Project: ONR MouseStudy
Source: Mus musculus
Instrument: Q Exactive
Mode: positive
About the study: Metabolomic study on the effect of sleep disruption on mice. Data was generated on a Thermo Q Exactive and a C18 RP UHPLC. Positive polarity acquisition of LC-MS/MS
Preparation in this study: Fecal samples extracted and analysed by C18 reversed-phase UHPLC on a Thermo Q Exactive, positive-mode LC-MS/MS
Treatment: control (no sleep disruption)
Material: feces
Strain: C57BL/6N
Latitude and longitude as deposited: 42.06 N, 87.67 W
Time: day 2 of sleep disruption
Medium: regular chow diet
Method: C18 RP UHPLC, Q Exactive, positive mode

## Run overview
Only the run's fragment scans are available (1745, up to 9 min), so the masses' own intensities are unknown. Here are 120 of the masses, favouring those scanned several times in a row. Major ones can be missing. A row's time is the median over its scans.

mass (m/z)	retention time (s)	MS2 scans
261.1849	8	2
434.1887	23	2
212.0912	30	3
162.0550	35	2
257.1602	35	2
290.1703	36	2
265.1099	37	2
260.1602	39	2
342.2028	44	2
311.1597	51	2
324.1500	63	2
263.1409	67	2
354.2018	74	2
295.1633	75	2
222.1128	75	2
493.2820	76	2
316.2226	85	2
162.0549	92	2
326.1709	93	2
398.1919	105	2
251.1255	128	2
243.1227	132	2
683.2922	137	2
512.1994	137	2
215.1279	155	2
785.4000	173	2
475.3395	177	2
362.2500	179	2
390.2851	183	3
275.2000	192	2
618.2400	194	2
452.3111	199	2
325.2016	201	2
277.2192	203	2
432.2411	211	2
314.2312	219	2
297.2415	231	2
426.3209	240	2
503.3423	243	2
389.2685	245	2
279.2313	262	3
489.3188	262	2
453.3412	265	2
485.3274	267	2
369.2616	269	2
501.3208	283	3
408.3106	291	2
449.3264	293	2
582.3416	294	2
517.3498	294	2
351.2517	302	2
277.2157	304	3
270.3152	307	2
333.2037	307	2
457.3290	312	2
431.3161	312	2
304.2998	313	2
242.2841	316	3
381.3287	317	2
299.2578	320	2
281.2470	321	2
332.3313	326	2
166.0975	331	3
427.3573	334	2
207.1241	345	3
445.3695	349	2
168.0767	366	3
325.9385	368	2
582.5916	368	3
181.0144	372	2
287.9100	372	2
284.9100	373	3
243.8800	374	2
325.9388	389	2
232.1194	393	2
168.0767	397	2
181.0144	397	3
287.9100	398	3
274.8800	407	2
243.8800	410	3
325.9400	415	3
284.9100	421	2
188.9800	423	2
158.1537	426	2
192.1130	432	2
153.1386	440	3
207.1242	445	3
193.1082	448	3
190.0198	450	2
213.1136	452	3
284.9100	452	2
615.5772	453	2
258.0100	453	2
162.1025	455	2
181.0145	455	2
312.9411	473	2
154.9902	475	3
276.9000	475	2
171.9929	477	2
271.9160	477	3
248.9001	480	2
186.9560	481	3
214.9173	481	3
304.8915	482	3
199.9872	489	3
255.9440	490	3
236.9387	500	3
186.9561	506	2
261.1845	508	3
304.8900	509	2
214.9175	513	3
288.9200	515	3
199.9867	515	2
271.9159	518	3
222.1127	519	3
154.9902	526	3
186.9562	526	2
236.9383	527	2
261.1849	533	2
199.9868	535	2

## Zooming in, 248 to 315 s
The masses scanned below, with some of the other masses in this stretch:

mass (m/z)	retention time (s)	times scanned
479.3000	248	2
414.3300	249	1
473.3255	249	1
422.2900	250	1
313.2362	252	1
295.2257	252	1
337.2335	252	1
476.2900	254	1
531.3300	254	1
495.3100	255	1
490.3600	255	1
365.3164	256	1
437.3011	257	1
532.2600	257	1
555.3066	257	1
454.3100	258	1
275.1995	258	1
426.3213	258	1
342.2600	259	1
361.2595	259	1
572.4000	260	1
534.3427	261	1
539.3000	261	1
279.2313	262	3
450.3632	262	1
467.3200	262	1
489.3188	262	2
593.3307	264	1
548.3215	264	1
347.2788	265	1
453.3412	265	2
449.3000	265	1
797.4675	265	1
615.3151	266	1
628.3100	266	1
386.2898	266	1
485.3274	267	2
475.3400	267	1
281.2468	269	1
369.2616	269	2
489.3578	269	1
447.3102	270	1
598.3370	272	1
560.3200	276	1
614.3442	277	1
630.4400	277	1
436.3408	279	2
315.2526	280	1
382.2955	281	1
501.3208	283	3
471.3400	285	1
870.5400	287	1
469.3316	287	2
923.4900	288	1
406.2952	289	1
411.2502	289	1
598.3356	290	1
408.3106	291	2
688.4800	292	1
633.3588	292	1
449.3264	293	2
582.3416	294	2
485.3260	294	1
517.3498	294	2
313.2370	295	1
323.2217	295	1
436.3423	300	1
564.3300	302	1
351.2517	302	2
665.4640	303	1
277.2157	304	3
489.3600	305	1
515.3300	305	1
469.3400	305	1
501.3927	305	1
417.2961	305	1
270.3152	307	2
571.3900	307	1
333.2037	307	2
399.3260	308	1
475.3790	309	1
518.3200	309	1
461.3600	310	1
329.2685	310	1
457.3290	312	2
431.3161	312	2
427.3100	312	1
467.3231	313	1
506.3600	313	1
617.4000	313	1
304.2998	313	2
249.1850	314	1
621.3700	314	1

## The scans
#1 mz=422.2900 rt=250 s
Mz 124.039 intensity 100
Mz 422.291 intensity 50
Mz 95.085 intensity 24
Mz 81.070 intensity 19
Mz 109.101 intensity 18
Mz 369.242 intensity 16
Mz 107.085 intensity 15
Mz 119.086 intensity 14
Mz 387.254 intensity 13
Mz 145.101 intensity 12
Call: Composition C24H40NO5+; not identified further. (p = 0.92).
Annotated peaks:
- 422.291 precursor
- 387.254 C24H35O4+ loss of H2O + NH3
- 369.242 C24H33O3+ loss of 2 H2O + NH3
- 145.101 C11H13+
- 124.039 C6H6NO2+
- 119.086 C9H11+
- 109.101 C8H13+
- 107.085 C8H11+
- 95.085 C7H11+
- 81.070 C6H9+

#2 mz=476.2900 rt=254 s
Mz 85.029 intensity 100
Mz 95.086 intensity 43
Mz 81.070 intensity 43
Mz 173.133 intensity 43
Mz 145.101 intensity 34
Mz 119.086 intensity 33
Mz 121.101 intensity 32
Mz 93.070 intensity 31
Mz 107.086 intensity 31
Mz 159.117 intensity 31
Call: By mass alone: 173.133 C13H17+, 159.117 C12H15+, 145.101 C11H13+, 119.086 C9H11+, 107.086 C8H11+, 95.086 C7H11+, 93.070 C7H9+, 85.029 C4H5O2+, 81.070 C6H9+. Ranked ion formulas (unconfirmed): C29H38N3O3+, score 0.09. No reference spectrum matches.

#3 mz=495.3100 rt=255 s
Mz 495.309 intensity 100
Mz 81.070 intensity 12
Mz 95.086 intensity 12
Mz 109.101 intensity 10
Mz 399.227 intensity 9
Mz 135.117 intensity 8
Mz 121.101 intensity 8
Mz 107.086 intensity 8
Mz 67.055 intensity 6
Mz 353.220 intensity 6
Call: By mass alone: 135.117 C10H15+, 109.101 C8H13+, 107.086 C8H11+, 95.086 C7H11+, 81.070 C6H9+, 67.055 C5H7+. Formula: undetermined. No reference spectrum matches.

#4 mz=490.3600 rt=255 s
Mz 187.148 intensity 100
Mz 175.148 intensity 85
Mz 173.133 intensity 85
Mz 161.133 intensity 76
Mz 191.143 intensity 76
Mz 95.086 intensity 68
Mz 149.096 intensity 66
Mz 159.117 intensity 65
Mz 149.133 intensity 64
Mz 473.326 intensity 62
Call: By mass alone: 173.133 C13H17+, 161.133 C12H17+, 159.117 C12H15+, 149.133 C11H17+, 95.086 C7H11+. Formula: undetermined. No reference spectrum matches.

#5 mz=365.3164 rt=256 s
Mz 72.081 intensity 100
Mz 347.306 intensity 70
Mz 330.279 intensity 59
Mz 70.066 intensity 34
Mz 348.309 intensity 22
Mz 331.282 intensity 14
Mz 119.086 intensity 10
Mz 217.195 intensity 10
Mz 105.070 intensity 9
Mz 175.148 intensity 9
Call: A weak lead: FA 18:3;O amide of putrescine, C22H40N2O2, [M+H]+. (p = 0.81).
Annotated peaks:
- 347.306 C22H39N2O+ loss of H2O
- 330.279 C22H36NO+ loss of H2O + NH3
- 217.195 C16H25+ loss of C6H16N2O2
- 175.148 C13H19+ loss of C9H22N2O2
- 119.086 C9H11+
- 105.070 C8H9+
- 72.081 C4H10N+
- 70.066 C4H8N+

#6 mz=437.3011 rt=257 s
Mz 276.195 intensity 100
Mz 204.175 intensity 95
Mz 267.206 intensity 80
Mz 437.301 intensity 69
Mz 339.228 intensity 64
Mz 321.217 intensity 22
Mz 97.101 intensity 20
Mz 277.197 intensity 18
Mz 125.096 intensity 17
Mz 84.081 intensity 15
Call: Ion formula probably C24H41N2O5+. (p = 0.64).
Annotated peaks:
- 437.301 precursor
- 339.228 C18H31N2O4+ loss of C6H10O
- 321.217 C18H29N2O3+ loss of C6H12O2
- 276.195 C17H26NO2+ loss of C7H15NO3
- 267.206 C15H27N2O2+ loss of C9H14O3
- 204.175 C14H22N+
- 125.096 C8H13O+
- 97.101 C7H13+
- 84.081 C5H10N+

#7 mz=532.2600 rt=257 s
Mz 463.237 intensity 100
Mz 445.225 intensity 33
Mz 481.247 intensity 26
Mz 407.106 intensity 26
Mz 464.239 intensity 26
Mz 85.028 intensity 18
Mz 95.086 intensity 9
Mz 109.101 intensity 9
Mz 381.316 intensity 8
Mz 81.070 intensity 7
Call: By mass alone: 109.101 C8H13+, 95.086 C7H11+, 85.028 C4H5O2+, 81.070 C6H9+. Formula: undetermined. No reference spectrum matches.

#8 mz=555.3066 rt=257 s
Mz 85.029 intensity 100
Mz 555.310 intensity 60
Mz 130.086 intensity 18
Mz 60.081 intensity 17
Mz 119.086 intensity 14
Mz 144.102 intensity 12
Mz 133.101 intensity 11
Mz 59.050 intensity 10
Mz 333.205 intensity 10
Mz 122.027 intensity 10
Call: By mass alone: 133.101 C10H13+, 119.086 C9H11+, 85.029 C4H5O2+, 60.081 C3H10N+, 59.050 C3H7O+. Commonly read as 85.029 (the acylcarnitine marker), though other structures fit. Ranked ion formulas (unconfirmed): C31H43N2O7+, score 0.09. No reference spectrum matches.

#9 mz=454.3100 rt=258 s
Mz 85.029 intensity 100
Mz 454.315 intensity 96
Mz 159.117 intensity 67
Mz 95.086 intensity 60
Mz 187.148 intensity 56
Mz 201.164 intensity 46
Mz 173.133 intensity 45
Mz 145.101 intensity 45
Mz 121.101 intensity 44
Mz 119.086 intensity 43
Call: By mass alone: 173.133 C13H17+, 159.117 C12H15+, 145.101 C11H13+, 119.086 C9H11+, 95.086 C7H11+, 85.029 C4H5O2+. Formula: undetermined. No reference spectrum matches.

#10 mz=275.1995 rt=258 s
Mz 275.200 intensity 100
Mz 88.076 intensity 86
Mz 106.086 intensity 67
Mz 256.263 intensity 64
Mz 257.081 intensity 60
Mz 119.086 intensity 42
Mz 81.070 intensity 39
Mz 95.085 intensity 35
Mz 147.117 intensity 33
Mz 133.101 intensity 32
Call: By mass alone: 147.117 C11H15+, 133.101 C10H13+, 119.086 C9H11+, 95.085 C7H11+, 81.070 C6H9+. Formula: undetermined. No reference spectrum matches.

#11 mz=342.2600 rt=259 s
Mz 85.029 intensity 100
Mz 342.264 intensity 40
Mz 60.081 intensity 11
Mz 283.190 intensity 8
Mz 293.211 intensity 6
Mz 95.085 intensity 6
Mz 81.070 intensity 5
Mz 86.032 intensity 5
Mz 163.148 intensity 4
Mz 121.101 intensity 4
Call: By mass alone: 95.085 C7H11+, 85.029 C4H5O2+, 60.081 C3H10N+. Commonly read as 85.029 (the acylcarnitine marker), though other structures fit. Formula: undetermined. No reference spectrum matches.

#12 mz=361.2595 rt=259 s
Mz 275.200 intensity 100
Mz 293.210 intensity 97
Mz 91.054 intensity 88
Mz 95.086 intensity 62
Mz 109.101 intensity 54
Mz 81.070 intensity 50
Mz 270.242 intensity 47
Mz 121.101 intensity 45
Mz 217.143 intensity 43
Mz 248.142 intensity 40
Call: Likely formula C19H36O6 ([M+H]+, ion C19H37O6+). (p = 0.91). Likely class: Fatty Acyls. A better scan would help confirm this.
Annotated peaks:
- 293.210 C18H29O3+
- 275.200 C18H27O2+
- 217.143 C11H21O4+ loss of C8H16O2
- 109.101 C8H13+
- 95.086 C7H11+
- 91.054 C7H7+
- 81.070 C6H9+

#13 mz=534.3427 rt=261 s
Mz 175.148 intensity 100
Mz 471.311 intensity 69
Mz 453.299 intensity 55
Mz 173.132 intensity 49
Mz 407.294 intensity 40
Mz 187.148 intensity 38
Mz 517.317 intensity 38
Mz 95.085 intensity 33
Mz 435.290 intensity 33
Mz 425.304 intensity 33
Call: Likely formula C30H44O7 ([M+NH4]+, ion C30H48NO7+). (p = 0.74).
Annotated peaks:
- 517.317 C30H45O7+ loss of NH3
- 471.311 C29H43O5+ loss of CH5NO2
- 453.299 C29H41O4+
- 435.290 C29H39O3+
- 425.304 C28H41O3+ loss of C2H7NO4
- 407.294 C28H39O2+
- 187.148 C14H19+
- 175.148 C13H19+
- 173.132 C13H17+
- 95.085 C7H11+

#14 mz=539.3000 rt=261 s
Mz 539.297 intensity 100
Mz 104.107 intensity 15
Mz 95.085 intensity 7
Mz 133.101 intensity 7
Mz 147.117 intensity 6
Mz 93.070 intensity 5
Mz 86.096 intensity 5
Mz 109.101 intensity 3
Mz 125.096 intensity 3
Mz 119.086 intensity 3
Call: Elutes with scan 13, and the two masses fit one molecule, C30H44O7, as [M+NH4]+ there and [M+Na]+ here. Going by this scan only: By mass alone: 147.117 C11H15+, 133.101 C10H13+, 119.086 C9H11+, 109.101 C8H13+, 104.107 C5H14NO+, 95.085 C7H11+, 93.070 C7H9+, 86.096 C5H12N+. Commonly read as 104.107 (choline), 86.096 (leucine or isoleucine immonium), though other structures fit. Formula: undetermined. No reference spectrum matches.

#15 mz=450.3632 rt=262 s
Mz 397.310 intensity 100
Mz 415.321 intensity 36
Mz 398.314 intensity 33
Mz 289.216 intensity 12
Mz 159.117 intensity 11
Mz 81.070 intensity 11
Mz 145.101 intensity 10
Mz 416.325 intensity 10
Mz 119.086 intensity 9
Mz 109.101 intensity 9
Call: By mass alone: 159.117 C12H15+, 145.101 C11H13+, 119.086 C9H11+, 109.101 C8H13+, 81.070 C6H9+. Formula: undetermined. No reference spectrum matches.

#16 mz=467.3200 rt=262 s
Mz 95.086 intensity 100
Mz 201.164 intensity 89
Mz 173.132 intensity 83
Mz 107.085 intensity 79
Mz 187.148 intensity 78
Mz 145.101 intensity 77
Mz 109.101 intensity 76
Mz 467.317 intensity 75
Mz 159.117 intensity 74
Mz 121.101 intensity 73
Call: Composition C30H43O4+; not identified further. (p = 1.00). Likely class: Prenol lipids.
Annotated peaks:
- 467.317 precursor
- 201.164 C15H21+
- 187.148 C14H19+
- 173.132 C13H17+
- 159.117 C12H15+
- 145.101 C11H13+
- 109.101 C8H13+
- 107.085 C8H11+
- 95.086 C7H11+

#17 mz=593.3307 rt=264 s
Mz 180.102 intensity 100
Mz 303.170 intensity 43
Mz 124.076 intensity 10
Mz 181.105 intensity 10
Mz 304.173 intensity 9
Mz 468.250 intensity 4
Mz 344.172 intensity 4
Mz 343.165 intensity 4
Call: [M+H]+ of C33H44N4O6; best candidate, uncertain: Urobilinogen, CCC1=C(C)C(Cc2[nH]c(Cc3[nH]c(CC4NC(=O)C(C)=C4CC)c(C)c3CCC(=O)O)c(CCC(=O)O)c2C)NC1=O. (p = 0.65). Likely class: Tetrapyrroles and derivatives.
Structure candidates for C33H44N4O6 [M+H]+, most likely first:
- Urobilinogen, CCC1=C(C)C(Cc2[nH]c(Cc3[nH]c(CC4NC(=O)C(C)=C4CC)c(C)c3CCC(=O)O)c(CCC(=O)O)c2C)NC1=O: 0.65
- CCC1=C(C)C(Cc2[nH]c(Cc3[nH]c(CC4NC(=O)C(CC)=C4C)c(C)c3CCC(=O)O)c(CCC(=O)O)c2C)NC1=O: 0.06
- something else: 0.29
Annotated peaks:
- 468.250 C26H34N3O5+ loss of C7H11NO
- 303.170 C17H23N2O3+
- 180.102 C10H14NO2+
- 124.076 C7H10NO+

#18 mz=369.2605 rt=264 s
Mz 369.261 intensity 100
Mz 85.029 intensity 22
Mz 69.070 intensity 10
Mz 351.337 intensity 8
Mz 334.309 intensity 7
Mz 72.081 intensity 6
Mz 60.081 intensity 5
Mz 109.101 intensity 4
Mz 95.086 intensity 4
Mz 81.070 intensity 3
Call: By mass alone: 109.101 C8H13+, 95.086 C7H11+, 85.029 C4H5O2+, 81.070 C6H9+, 72.081 C4H10N+, 69.070 C5H9+, 60.081 C3H10N+. Commonly read as 85.029 (the acylcarnitine marker), though other structures fit. Formula: undetermined. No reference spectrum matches.

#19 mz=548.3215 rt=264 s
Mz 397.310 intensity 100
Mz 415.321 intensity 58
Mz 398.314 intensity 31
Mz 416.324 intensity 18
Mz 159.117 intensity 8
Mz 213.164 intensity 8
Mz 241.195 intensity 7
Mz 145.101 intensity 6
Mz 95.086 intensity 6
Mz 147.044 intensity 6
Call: Likely formula C27H46O8S ([M+NH4]+, ion C27H50NO8S+).

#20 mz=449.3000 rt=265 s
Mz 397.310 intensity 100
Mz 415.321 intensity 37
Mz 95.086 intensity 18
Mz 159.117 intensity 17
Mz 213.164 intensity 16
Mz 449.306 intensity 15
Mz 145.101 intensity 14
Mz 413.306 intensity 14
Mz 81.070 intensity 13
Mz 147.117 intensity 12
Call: Ion formula probably C28H42NaO3+. This ion alone may not settle the call. (p = 0.60).
Annotated peaks:
- 449.306 precursor
- 213.164 C16H21+
- 159.117 C12H15+
- 147.117 C11H15+
- 145.101 C11H13+
- 95.086 C7H11+
- 81.070 C6H9+

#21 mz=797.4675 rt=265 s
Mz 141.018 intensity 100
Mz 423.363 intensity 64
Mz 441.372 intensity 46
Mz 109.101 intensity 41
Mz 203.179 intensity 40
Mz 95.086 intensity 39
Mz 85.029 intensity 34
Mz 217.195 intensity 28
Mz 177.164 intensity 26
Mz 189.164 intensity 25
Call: [M+H]+ of C42H68O14; a weak lead is Soyasaponin III, CC1(C)CC(O)C2(C)CCC3(C)C(=CCC4C5(C)CCC(OC6OC(C(=O)O)C(O)C(O)C6OC6OC(CO)C(O)C(O)C6O)C(C)(CO)C5CCC43C)C2C1 or something close to it. (p = 0.52).
Structure candidates for C42H68O14 [M+H]+, most likely first:
- Soyasaponin III, CC1(C)CC(O)C2(C)CCC3(C)C(=CCC4C5(C)CCC(OC6OC(C(=O)O)C(O)C(O)C6OC6OC(CO)C(O)C(O)C6O)C(C)(CO)C5CCC43C)C2C1: 0.29
- something else: 0.71
Annotated peaks:
- 441.372 C30H49O2+
- 423.363 C30H47O+
- 217.195 C16H25+
- 203.179 C15H23+
- 189.164 C14H21+
- 177.164 C13H21+
- 141.018 C6H5O4+
- 109.101 C8H13+
- 95.086 C7H11+
- 85.029 C4H5O2+

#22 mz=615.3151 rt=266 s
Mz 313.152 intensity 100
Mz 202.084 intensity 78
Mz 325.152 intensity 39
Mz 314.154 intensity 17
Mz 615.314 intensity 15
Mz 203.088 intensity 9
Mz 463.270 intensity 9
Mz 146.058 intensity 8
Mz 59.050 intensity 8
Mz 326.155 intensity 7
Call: Comes out with scan 17, and together they fit one molecule, C33H44N4O6, as [M+H]+ there and [M+Na]+ here. Likely Urobilinogen, CCC1=C(C)C(Cc2[nH]c(Cc3[nH]c(CC4NC(=O)C(C)=C4CC)c(C)c3CCC(=O)O)c(CCC(=O)O)c2C)NC1=O (C33H44N4O6, [M+Na]+). (p = 0.71). Likely class: Tetrapyrroles and derivatives.
Structure candidates for C33H44N4O6 [M+Na]+, most likely first:
- Urobilinogen, CCC1=C(C)C(Cc2[nH]c(Cc3[nH]c(CC4NC(=O)C(C)=C4CC)c(C)c3CCC(=O)O)c(CCC(=O)O)c2C)NC1=O: 0.71
- CCC1=C(C)C(Cc2[nH]c(Cc3[nH]c(CC4NC(=O)C(CC)=C4C)c(C)c3CCC(=O)O)c(CCC(=O)O)c2C)NC1=O: 0.08
- something else: 0.21
Annotated peaks:
- 615.314 precursor
- 146.058 C7H9NNaO+
- 59.050 C3H7O+

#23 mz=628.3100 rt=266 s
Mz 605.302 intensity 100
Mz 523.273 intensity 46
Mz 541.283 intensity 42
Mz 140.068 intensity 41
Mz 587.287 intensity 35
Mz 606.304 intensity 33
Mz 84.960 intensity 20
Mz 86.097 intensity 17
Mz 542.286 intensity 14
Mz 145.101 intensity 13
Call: By mass alone: 145.101 C11H13+, 86.097 C5H12N+. Commonly read as 86.097 (leucine or isoleucine immonium), though other structures fit. Formula: undetermined. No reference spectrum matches.

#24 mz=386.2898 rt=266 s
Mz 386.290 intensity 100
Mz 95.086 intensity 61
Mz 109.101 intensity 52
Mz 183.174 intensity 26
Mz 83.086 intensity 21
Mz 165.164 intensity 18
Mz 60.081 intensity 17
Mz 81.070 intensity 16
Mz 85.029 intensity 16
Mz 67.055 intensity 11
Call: Likely formula C21H39NO5 ([M+H]+, ion C21H40NO5+). (p = 0.84).
Annotated peaks:
- 386.290 precursor
- 183.174 C12H23O+
- 165.164 C12H21+
- 109.101 C8H13+
- 95.086 C7H11+
- 85.029 C4H5O2+
- 83.086 C6H11+
- 81.070 C6H9+
- 67.055 C5H7+
- 60.081 C3H10N+

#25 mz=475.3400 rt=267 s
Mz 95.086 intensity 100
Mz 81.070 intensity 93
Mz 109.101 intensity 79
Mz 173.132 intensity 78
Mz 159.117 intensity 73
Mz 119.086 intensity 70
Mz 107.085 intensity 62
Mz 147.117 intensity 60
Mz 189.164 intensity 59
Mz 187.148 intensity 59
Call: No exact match. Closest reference: a known compound, CC(C(O)C=CC(C)(C)O)C1CCC2(C)C3C(=O)C=C4C(CCC(O)C4(C)C)C3(C)CCC12C ([M+H]+ 473.3625), shifted by +1.9793 (+O -CH2). That gives C29H46O5 ([M+H]+). The scaffold is a hypothesis.
Annotated peaks:
- 189.164 C14H21+
- 187.148 C14H19+
- 173.132 C13H17+
- 159.117 C12H15+
- 147.117 C11H15+
- 119.086 C9H11+
- 109.101 C8H13+
- 107.085 C8H11+
- 95.086 C7H11+
- 81.070 C6H9+

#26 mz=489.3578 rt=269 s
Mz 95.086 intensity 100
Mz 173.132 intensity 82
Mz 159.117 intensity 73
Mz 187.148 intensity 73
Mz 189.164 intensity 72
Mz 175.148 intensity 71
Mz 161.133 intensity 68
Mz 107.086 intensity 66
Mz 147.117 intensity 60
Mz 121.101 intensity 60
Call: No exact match. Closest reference: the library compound, CC(C(O)C=CC(C)(C)O)C1CCC2(C)C3C(=O)C=C4C(CCC(O)C4(C)C)C3(C)CCC12C ([M+H]+ 473.3625), shifted by +15.9949 (+O). Formula C30H48O5, [M+H]+. Suggests an extra oxygen (hydroxylated or oxidized form). The scaffold is a hypothesis.
Annotated peaks:
- 189.164 C14H21+
- 187.148 C14H19+
- 175.148 C13H19+
- 173.132 C13H17+
- 161.133 C12H17+
- 159.117 C12H15+
- 147.117 C11H15+
- 107.086 C8H11+
- 95.086 C7H11+

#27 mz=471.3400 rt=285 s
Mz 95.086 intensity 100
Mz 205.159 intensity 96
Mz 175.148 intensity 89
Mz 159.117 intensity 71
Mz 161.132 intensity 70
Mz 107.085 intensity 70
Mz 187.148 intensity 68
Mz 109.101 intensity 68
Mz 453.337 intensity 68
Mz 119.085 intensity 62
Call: By mass alone: 161.132 C12H17+, 159.117 C12H15+, 119.085 C9H11+, 109.101 C8H13+, 107.085 C8H11+, 95.086 C7H11+. Formula: undetermined. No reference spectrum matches.

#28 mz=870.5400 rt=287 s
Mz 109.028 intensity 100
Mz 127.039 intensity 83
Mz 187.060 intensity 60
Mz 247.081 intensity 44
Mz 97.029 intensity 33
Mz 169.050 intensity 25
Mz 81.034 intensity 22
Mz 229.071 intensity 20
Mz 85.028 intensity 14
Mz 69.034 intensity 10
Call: By mass alone: 85.028 C4H5O2+. Formula: undetermined. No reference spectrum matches.

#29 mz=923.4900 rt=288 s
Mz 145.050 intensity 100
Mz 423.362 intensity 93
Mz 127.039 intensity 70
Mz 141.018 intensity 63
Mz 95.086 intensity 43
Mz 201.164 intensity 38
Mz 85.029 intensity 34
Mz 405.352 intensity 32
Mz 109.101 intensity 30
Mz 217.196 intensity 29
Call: By mass alone: 109.101 C8H13+, 95.086 C7H11+, 85.029 C4H5O2+. Formula: undetermined. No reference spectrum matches.

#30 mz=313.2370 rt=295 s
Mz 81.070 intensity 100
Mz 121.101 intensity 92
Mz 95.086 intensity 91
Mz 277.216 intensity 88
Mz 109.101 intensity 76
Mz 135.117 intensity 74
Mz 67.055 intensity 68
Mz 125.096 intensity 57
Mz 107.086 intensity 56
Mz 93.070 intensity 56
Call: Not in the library, but it fragments like FA 18:2;O offset by +15.9949 = +O. Ion C18H33O4+, neutral C18H32O4. Likely change: an extra oxygen (hydroxylated or oxidized form). Treat the relationship as a lead only.
Annotated peaks:
- 277.216 C18H29O2+ loss of 2 H2O
- 135.117 C10H15+ loss of C8H18O4
- 125.096 C8H13O+ loss of C10H20O3
- 109.101 C8H13+
- 107.086 C8H11+
- 95.086 C7H11+
- 93.070 C7H9+
- 81.070 C6H9+
- 67.055 C5H7+

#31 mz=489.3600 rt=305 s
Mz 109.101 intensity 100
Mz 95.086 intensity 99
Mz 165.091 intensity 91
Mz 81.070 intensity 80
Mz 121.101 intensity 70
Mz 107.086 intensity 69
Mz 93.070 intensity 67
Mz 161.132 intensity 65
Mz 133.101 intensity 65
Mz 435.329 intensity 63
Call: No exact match. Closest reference: a known compound, CC(=CCCC(C)C1CCC2(C)C3=CCC4C(C)(C)C(=O)CCC4(C)C3CCC12C)C(=O)O ([M+H]+ 455.3520), shifted by +34.0055 (+H2O2). Ion C30H49O5+, neutral C30H48O5. Suggests two hydroxyls across a double bond. The scaffold is a hypothesis.
Annotated peaks:
- 165.091 C10H13O2+
- 161.132 C12H17+
- 133.101 C10H13+
- 109.101 C8H13+
- 107.086 C8H11+
- 95.086 C7H11+
- 93.070 C7H9+
- 81.070 C6H9+

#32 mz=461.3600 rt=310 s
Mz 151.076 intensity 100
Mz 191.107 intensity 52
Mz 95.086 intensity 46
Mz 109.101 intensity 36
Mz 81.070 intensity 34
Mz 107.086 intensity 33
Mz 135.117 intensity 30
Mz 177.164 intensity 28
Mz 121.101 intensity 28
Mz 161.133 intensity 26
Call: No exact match. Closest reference: Panaxatriol, CC1(C)CCCC(C)(C2CCC3(C)C2C(O)CC2C4(C)CCC(O)C(C)(C)C4C(O)CC23C)O1 ([M+H-H2O]+ 459.3833), shifted by +1.9793 (+O -CH2). Ion formula C29H49O4+. The link is tentative.
Annotated peaks:
- 177.164 C13H21+
- 161.133 C12H17+
- 135.117 C10H15+
- 109.101 C8H13+
- 107.086 C8H11+
- 95.086 C7H11+
- 81.070 C6H9+

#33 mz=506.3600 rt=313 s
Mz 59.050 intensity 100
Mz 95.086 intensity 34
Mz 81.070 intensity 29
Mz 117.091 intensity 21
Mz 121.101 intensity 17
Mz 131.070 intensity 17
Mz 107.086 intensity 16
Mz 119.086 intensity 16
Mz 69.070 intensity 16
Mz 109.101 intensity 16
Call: Ion formula probably C26H53NO6P+. (p = 0.85). Likely class: Glycerophospholipids. A better scan would help confirm this.
Annotated peaks:
- 131.070 C6H11O3+
- 119.086 C9H11+
- 117.091 C6H13O2+
- 109.101 C8H13+
- 107.086 C8H11+
- 95.086 C7H11+
- 81.070 C6H9+
- 69.070 C5H9+
- 59.050 C3H7O+

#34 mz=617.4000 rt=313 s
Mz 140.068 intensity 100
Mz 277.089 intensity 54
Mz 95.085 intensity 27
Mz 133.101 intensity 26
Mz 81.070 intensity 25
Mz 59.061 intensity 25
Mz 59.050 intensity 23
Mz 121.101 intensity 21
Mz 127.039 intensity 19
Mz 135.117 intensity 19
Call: By mass alone: 135.117 C10H15+, 133.101 C10H13+, 95.085 C7H11+, 81.070 C6H9+, 59.061 C2H7N2+, 59.050 C3H7O+. Formula: undetermined. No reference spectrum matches.

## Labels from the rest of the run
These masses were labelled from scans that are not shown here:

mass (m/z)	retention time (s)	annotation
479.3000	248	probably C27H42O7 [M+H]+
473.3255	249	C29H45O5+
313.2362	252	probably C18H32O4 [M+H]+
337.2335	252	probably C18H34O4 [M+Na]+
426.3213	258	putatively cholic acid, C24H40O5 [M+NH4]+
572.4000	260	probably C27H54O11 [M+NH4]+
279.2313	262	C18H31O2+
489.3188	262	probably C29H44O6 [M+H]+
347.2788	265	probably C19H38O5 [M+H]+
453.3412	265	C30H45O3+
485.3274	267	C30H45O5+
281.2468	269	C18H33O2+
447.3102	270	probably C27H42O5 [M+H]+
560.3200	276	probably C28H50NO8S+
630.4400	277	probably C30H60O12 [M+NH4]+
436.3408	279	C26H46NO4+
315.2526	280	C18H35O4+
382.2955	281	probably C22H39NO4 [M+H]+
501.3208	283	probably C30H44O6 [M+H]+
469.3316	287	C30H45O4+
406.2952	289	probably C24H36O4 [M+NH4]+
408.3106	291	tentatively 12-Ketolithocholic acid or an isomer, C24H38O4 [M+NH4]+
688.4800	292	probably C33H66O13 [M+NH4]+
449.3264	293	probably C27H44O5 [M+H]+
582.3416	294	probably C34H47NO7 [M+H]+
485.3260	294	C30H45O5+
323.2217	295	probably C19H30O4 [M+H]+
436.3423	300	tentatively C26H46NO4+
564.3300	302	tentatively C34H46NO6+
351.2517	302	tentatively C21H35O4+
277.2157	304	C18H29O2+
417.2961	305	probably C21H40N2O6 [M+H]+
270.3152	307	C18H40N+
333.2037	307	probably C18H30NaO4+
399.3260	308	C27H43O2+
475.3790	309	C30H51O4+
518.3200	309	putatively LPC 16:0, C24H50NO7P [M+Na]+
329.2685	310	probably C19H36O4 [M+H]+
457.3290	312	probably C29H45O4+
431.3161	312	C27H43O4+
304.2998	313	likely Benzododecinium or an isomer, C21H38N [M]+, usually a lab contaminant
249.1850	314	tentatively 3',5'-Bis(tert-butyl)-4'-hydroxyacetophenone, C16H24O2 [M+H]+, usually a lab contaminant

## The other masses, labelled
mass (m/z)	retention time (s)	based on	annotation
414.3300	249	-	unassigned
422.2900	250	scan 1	C24H40NO5+
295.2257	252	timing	probably [M+H-H2O]+ of the molecule that gives 313.2362 (C18H32O4)
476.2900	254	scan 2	unassigned
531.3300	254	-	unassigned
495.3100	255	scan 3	unassigned
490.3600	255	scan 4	unassigned
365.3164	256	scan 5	tentatively FA 18:3;O amide of putrescine, C22H40N2O2 [M+H]+
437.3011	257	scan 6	tentatively C24H41N2O5+
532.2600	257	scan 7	unassigned
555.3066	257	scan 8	unassigned
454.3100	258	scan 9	unassigned
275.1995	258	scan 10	unassigned
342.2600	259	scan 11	unassigned
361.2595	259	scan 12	probably C19H36O6 [M+H]+
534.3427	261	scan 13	probably C30H44O7 [M+NH4]+
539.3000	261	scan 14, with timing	probably [M+Na]+ of the molecule that gives 534.3427 (C30H44O7)
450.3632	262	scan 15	unassigned
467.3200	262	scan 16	C30H43O4+
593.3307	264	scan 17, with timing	probably [M+H]+ of the molecule that gives 615.3151 (likely Urobilinogen)
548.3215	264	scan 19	probably C27H46O8S [M+NH4]+
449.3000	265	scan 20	tentatively C28H42NaO3+
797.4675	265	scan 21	tentatively Soyasaponin III or an isomer, C42H68O14 [M+H]+
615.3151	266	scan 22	likely Urobilinogen, C33H44N4O6 [M+Na]+
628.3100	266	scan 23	unassigned
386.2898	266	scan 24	probably C21H39NO5 [M+H]+
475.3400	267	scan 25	probably C29H46O5 [M+H]+
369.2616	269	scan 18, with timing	probably [M+Na]+ of the molecule that gives 347.2788 (C19H38O5)
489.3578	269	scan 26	probably C30H48O5 [M+H]+
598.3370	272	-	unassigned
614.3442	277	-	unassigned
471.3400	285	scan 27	unassigned
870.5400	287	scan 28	unassigned
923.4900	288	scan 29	unassigned
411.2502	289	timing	probably [M+Na]+ of the molecule that gives 406.2952 (C24H36O4)
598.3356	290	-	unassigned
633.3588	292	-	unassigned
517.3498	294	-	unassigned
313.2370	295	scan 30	C18H33O4+
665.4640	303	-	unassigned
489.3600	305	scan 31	probably C30H48O5 [M+H]+
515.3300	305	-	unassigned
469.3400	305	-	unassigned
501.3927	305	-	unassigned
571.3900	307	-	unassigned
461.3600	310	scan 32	C29H49O4+
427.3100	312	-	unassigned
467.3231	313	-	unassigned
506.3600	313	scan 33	tentatively C26H53NO6P+
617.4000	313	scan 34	unassigned
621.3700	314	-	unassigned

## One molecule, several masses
- At 252 s, 2 masses probably come from one molecule, C18H32O4: 313.2362 [M+H]+ and 295.2257 [M+H-H2O]+.
- At 261 s, 2 masses probably come from one molecule, C30H44O7: 534.3427 [M+NH4]+ and 539.3000 [M+Na]+.
- At 265 s, 2 masses probably come from one molecule, C19H38O5: 347.2788 [M+H]+ and 369.2616 [M+Na]+.
- At 266 s, 2 masses probably come from one molecule, likely Urobilinogen (C33H44N4O6): 615.3151 [M+Na]+ and 593.3307 [M+H]+.
- At 289 s, 2 masses probably come from one molecule, C24H36O4: 406.2952 [M+NH4]+ and 411.2502 [M+Na]+.